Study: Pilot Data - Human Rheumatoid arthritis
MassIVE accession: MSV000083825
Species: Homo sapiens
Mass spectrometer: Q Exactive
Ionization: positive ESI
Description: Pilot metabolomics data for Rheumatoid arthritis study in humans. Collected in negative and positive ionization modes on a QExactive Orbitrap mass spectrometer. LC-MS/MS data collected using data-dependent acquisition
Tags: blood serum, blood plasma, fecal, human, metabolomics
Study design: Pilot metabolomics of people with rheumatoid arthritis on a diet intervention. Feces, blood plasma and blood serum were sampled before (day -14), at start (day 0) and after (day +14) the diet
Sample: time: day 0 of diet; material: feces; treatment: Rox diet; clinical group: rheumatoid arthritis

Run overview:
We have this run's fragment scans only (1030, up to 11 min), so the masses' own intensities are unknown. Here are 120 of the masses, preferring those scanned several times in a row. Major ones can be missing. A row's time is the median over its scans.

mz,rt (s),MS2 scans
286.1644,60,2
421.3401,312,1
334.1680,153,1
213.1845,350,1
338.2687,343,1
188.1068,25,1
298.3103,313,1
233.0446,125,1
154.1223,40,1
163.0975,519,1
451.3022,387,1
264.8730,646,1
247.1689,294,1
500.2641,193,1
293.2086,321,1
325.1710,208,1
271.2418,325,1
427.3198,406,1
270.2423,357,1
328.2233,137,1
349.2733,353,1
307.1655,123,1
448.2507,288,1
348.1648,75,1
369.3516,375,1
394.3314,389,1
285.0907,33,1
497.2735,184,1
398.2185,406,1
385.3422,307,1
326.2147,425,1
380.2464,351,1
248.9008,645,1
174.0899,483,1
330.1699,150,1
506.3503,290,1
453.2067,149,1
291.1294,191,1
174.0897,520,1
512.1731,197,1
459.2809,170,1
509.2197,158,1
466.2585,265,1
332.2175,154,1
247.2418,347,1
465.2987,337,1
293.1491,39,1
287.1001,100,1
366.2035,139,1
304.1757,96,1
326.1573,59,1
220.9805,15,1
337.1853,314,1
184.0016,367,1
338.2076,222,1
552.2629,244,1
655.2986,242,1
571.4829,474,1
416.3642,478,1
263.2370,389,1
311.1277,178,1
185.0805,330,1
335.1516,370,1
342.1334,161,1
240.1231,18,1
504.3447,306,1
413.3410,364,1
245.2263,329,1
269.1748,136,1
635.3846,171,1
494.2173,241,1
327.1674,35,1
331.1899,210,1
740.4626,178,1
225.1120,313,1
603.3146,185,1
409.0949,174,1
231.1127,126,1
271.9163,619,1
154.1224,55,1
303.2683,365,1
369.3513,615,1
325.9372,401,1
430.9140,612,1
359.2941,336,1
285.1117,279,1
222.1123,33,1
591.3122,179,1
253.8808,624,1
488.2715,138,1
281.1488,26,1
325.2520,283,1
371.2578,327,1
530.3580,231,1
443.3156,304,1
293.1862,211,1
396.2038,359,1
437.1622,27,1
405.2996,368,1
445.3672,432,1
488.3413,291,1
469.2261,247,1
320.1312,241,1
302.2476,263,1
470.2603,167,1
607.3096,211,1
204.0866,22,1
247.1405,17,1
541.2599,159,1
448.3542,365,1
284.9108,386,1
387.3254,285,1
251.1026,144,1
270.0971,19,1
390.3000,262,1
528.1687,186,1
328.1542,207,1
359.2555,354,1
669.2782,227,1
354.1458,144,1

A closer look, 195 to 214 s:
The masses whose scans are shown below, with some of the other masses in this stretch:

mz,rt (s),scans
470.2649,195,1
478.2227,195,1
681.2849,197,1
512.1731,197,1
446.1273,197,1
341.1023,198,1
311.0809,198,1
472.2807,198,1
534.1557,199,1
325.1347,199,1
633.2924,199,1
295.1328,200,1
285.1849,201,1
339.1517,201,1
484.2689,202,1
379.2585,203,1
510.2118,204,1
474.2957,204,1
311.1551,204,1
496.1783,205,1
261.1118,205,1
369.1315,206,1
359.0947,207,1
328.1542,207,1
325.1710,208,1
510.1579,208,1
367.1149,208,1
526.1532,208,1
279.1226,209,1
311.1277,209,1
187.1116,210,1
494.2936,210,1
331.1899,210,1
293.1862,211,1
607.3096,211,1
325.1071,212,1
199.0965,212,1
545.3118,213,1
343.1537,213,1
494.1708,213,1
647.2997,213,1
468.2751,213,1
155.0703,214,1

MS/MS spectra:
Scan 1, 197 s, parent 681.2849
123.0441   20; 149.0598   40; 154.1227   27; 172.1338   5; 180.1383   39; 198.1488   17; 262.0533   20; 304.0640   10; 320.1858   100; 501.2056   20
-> By mass alone: 154.1227 C9H16NO+, 123.0441 C7H7O2+.

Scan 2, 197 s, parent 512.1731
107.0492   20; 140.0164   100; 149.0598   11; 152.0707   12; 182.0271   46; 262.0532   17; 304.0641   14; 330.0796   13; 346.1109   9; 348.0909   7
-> Tentative formulas, best first: C27H30NO7S+, score 0.85. Top candidate: [M+H]+ of C27H29NO7S. If C27H30NO7S+: assigned product ions: 262.0532 C13H12NO3S+, 182.0271 C8H8NO2S+, 140.0164 C6H6NOS+, 107.0492 C7H7O+.

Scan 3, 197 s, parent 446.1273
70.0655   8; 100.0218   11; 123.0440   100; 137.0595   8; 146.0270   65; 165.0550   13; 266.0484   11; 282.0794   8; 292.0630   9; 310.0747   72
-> By mass alone: 123.0440 C7H7O2+, 70.0655 C4H8N+.

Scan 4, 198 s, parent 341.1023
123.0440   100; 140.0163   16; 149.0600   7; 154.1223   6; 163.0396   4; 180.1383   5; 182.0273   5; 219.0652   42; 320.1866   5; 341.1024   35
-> By mass alone: 154.1223 C9H16NO+, 123.0440 C7H7O2+.

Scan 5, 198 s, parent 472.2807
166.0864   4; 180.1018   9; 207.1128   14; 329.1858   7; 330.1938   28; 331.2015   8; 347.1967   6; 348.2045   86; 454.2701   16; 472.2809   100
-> Precursor loses H2O to 454.2701. Tentative formulas, best first: C26H38N3O5+, score 0.62. Top candidate: [M+H]+ of C26H37N3O5. If C26H38N3O5+: fragments: 454.2701 C26H36N3O4+, 207.1128 C11H15N2O2+, 180.1018 C10H14NO2+.

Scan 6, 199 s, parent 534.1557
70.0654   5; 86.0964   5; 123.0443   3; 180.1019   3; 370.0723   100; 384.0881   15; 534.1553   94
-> Tentative formulas, best first: C20H28N3O14+, score 0.53. Top candidate: [M+H]+ of C20H27N3O14. If C20H28N3O14+: peaks explained: 384.0881 C11H18N3O12+, 370.0723 C10H16N3O12+, 86.0964 C5H12N+.

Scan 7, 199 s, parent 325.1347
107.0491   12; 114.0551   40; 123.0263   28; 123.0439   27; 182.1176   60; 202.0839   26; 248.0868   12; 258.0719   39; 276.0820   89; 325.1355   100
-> Tentatively CNCCCC1(c2ccc(F)cc2)OC(=O)c2cc(C#N)ccc21 or a related isomer (C19H17FN2O2, [M+H]+).
Candidates for C19H17FN2O2 [M+H]+, with the chance of each:
- CNCCCC1(c2ccc(F)cc2)OC(=O)c2cc(C#N)ccc21 0.43
- CNC(=O)CCC1(c2ccc(F)cc2)OCc2cc(C#N)ccc21 0.04
- other 0.53

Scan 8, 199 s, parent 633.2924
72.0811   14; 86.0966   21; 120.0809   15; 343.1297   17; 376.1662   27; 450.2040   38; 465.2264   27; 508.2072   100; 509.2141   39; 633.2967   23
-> Tentative composition C34H41N4O8+.

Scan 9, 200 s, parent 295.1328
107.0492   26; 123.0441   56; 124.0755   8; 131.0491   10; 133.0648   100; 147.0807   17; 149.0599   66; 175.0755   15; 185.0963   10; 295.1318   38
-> Peaks explained: 175.0755 C11H11O2+, 149.0599 C9H9O2+, 147.0807 C10H11O+, 133.0648 C9H9O+, 123.0441 C7H7O2+, 107.0492 C7H7O+. Composition C19H19O3+; not identified further.

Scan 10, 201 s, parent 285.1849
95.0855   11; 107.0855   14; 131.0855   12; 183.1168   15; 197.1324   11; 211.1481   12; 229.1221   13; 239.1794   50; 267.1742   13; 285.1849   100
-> Assigned product ions: 267.1742 C19H23O+, 239.1794 C18H23+, 229.1221 C15H17O2+, 183.1168 C14H15+, 131.0855 C10H11+, 107.0855 C8H11+. Composition C19H25O2+; not identified further.

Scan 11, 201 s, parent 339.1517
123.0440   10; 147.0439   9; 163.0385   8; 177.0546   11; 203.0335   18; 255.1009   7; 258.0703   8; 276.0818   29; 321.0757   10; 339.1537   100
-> By mass alone: 123.0440 C7H7O2+.

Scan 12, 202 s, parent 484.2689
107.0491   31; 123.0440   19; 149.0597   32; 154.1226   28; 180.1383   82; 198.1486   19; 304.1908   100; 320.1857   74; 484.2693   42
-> Assigned ions: 320.1857 C18H26NO4+, 304.1908 C18H26NO3+, 180.1383 C11H18NO+, 154.1226 C9H16NO+, 149.0597 C9H9O2+, 107.0491 C7H7O+. Composition C28H38NO6+; not identified further.

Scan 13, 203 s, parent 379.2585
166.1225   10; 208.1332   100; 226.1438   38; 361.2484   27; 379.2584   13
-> Tentative composition C21H35N2O4+.

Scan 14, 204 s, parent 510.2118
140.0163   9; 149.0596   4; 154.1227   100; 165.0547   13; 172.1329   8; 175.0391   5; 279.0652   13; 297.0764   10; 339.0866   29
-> By mass alone: 172.1329 C9H18NO2+, 154.1227 C9H16NO+.

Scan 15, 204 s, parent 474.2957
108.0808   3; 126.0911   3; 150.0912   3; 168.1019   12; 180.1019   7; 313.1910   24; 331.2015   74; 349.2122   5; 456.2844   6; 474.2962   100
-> Tentative formulas, best first: C26H40N3O5+, score 0.84. Top candidate: [M+H]+ of C26H39N3O5.

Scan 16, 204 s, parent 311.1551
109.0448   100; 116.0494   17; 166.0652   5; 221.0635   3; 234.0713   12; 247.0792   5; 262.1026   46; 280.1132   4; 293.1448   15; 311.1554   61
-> Assigned product ions: 262.1026 C18H13FN+, 109.0448 C7H6F+. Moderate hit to N-desmethyl-citalopram, c1(C#N)ccc2c(c1)COC2(CCCNC)c1ccc(F)cc1; C19H19FN2O as [M+H]+. The formula is firmer than the structure.

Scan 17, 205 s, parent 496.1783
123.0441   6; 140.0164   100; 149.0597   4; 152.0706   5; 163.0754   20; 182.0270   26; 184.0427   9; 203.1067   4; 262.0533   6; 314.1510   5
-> By mass alone: 123.0441 C7H7O2+. Tentative formulas, best first: C27H30NO6S+, score 0.78. Top candidate: [M+H]+ of C27H29NO6S.

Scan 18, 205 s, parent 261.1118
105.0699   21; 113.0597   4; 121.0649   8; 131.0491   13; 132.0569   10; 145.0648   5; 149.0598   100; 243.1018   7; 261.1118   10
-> Composition C15H17O4+; not identified further. Likely class: Prenol lipids.

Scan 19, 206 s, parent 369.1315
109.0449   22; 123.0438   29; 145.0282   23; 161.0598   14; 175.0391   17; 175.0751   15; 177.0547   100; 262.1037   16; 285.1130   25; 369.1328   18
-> Formula C21H20O6, ion [M+H]+. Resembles curcumin (COc1cc(C=CC(=O)CC(=O)C=Cc2ccc(O)c(OC)c2)ccc1O) but not peak for peak; possibly an isomer. The isomer COc1cc(C=CC(=O)C=C(O)C=Cc2ccc(O)c(OC)c2)ccc1O fits about as well.

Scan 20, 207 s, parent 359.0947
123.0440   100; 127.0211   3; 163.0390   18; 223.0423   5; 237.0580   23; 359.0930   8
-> Precursor ion composition C19H19O5S+; no structure assigned.

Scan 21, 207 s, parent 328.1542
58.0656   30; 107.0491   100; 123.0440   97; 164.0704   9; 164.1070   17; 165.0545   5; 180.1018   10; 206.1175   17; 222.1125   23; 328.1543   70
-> Likely formula C19H21NO4 ([M+H]+, ion C19H22NO4+).

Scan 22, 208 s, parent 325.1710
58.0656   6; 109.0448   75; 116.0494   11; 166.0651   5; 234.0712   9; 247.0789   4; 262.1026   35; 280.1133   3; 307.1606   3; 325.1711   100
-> Fragments: 262.1026 C18H13FN+, 116.0494 C8H6N+, 109.0448 C7H6F+. C20H21FN2O, seen as [M+H]+. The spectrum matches Citalopram, CN(C)CCCC1(c2ccc(F)cc2)OCc2cc(C#N)ccc21 (MSI level 2).

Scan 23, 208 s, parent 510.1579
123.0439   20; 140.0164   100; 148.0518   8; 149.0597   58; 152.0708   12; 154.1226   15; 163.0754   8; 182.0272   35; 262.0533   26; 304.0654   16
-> By mass alone: 154.1226 C9H16NO+, 152.0708 C8H10NO2+, 123.0439 C7H7O2+.

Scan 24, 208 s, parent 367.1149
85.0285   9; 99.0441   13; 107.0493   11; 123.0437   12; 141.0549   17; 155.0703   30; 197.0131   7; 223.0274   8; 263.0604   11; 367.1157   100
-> Peaks explained: 155.0703 C8H11O3+, 141.0549 C7H9O3+, 123.0437 C7H7O2+, 99.0441 C5H7O2+. Tentative composition C19H20NaO6+.

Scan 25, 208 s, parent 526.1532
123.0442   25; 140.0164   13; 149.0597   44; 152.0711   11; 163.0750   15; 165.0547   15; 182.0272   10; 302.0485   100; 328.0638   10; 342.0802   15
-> By mass alone: 152.0711 C8H10NO2+, 123.0442 C7H7O2+. Tentative formulas, best first: C27H28NO8S+, score 0.50.

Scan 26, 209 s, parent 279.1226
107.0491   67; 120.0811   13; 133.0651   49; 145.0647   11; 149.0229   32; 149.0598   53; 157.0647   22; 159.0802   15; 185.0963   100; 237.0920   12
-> Ion C15H19O5+; neutral C15H18O5, RDBE 7; structure open.

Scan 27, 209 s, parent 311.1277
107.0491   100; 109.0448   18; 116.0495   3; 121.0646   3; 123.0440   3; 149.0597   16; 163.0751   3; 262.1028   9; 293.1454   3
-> Composition C19H19O4+; not identified further. This ion alone may not settle the call.

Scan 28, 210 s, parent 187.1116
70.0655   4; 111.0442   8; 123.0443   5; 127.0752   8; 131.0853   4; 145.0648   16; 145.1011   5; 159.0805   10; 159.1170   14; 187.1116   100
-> Precursor loses CO to 159.1170, C2H4 to 159.0805, C2H2O to 145.1011, C3H6 to 145.0648. By mass alone: 159.1170 C12H15+, 145.1011 C11H13+, 131.0853 C10H11+.

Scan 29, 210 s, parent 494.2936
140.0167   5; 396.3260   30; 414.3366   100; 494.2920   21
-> Precursor loses SO3 to 414.3366. Fragment formulas: 414.3366 C27H44NO2+, 396.3260 C27H42NO+, 140.0167 C6H6NOS+. Tentative composition C27H44NO5S+.

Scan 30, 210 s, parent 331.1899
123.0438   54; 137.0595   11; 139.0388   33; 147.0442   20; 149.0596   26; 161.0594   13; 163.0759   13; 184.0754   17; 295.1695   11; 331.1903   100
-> Peaks explained: 139.0388 C7H7O3+, 123.0438 C7H7O2+. Formula only (level 4): C20H26O4, [M+H]+.

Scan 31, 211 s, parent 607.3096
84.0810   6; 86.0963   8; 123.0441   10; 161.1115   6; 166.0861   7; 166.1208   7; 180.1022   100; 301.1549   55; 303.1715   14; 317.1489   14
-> Tentative composition C33H43N4O7+.

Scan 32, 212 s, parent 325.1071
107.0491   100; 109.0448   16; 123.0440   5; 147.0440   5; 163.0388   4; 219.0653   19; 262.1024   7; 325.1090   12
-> Tentative composition C19H17O5+.

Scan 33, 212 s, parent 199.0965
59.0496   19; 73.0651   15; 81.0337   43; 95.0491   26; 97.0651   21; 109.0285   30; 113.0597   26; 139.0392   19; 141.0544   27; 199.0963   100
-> Likely formula C10H14O4 ([M+H]+, ion C10H15O4+).
Candidates for C10H14O4 [M+H]+, with the chance of each:
- 2-[5-(methoxymethyl)furan-2-yl]-1,3-dioxane, COCc1ccc(C2OCCCO2)o1 0.12
- other 0.88

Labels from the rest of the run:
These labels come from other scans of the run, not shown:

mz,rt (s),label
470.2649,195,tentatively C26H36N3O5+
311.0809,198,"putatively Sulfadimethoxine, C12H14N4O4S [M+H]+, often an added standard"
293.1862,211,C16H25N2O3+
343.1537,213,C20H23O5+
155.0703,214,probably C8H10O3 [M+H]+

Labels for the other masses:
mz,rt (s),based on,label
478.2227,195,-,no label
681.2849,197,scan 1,no label
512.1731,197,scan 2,no label
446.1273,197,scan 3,no label
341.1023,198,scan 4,no label
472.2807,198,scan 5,no label
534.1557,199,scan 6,no label
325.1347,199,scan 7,"tentatively CNCCCC1(c2ccc(F)cc2)OC(=O)c2cc(C#N)ccc21 or an isomer, C19H17FN2O2 [M+H]+"
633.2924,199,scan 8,tentatively C34H41N4O8+
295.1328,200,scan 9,C19H19O3+
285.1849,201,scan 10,C19H25O2+
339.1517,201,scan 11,no label
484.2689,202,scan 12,C28H38NO6+
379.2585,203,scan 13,tentatively C21H35N2O4+
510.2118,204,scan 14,no label
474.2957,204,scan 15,no label
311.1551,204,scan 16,"tentatively N-desmethyl-citalopram or an isomer, C19H19FN2O [M+H]+"
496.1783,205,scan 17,no label
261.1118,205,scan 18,C15H17O4+
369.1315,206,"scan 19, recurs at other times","tentatively curcumin or an isomer, C21H20O6 [M+H]+ (perhaps background, or a peak's tail)"
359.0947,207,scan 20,C19H19O5S+
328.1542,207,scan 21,probably C19H21NO4 [M+H]+
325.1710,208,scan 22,"putatively Citalopram, C20H21FN2O [M+H]+"
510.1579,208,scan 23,no label
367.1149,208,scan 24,tentatively C19H20NaO6+
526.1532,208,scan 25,no label
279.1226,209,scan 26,C15H19O5+
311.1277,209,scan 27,probably C19H19O4+
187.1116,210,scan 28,no label
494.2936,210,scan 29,tentatively C27H44NO5S+
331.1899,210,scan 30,probably C20H26O4 [M+H]+
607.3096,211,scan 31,tentatively C33H43N4O7+
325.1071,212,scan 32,tentatively C19H17O5+
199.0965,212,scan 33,probably C10H14O4 [M+H]+
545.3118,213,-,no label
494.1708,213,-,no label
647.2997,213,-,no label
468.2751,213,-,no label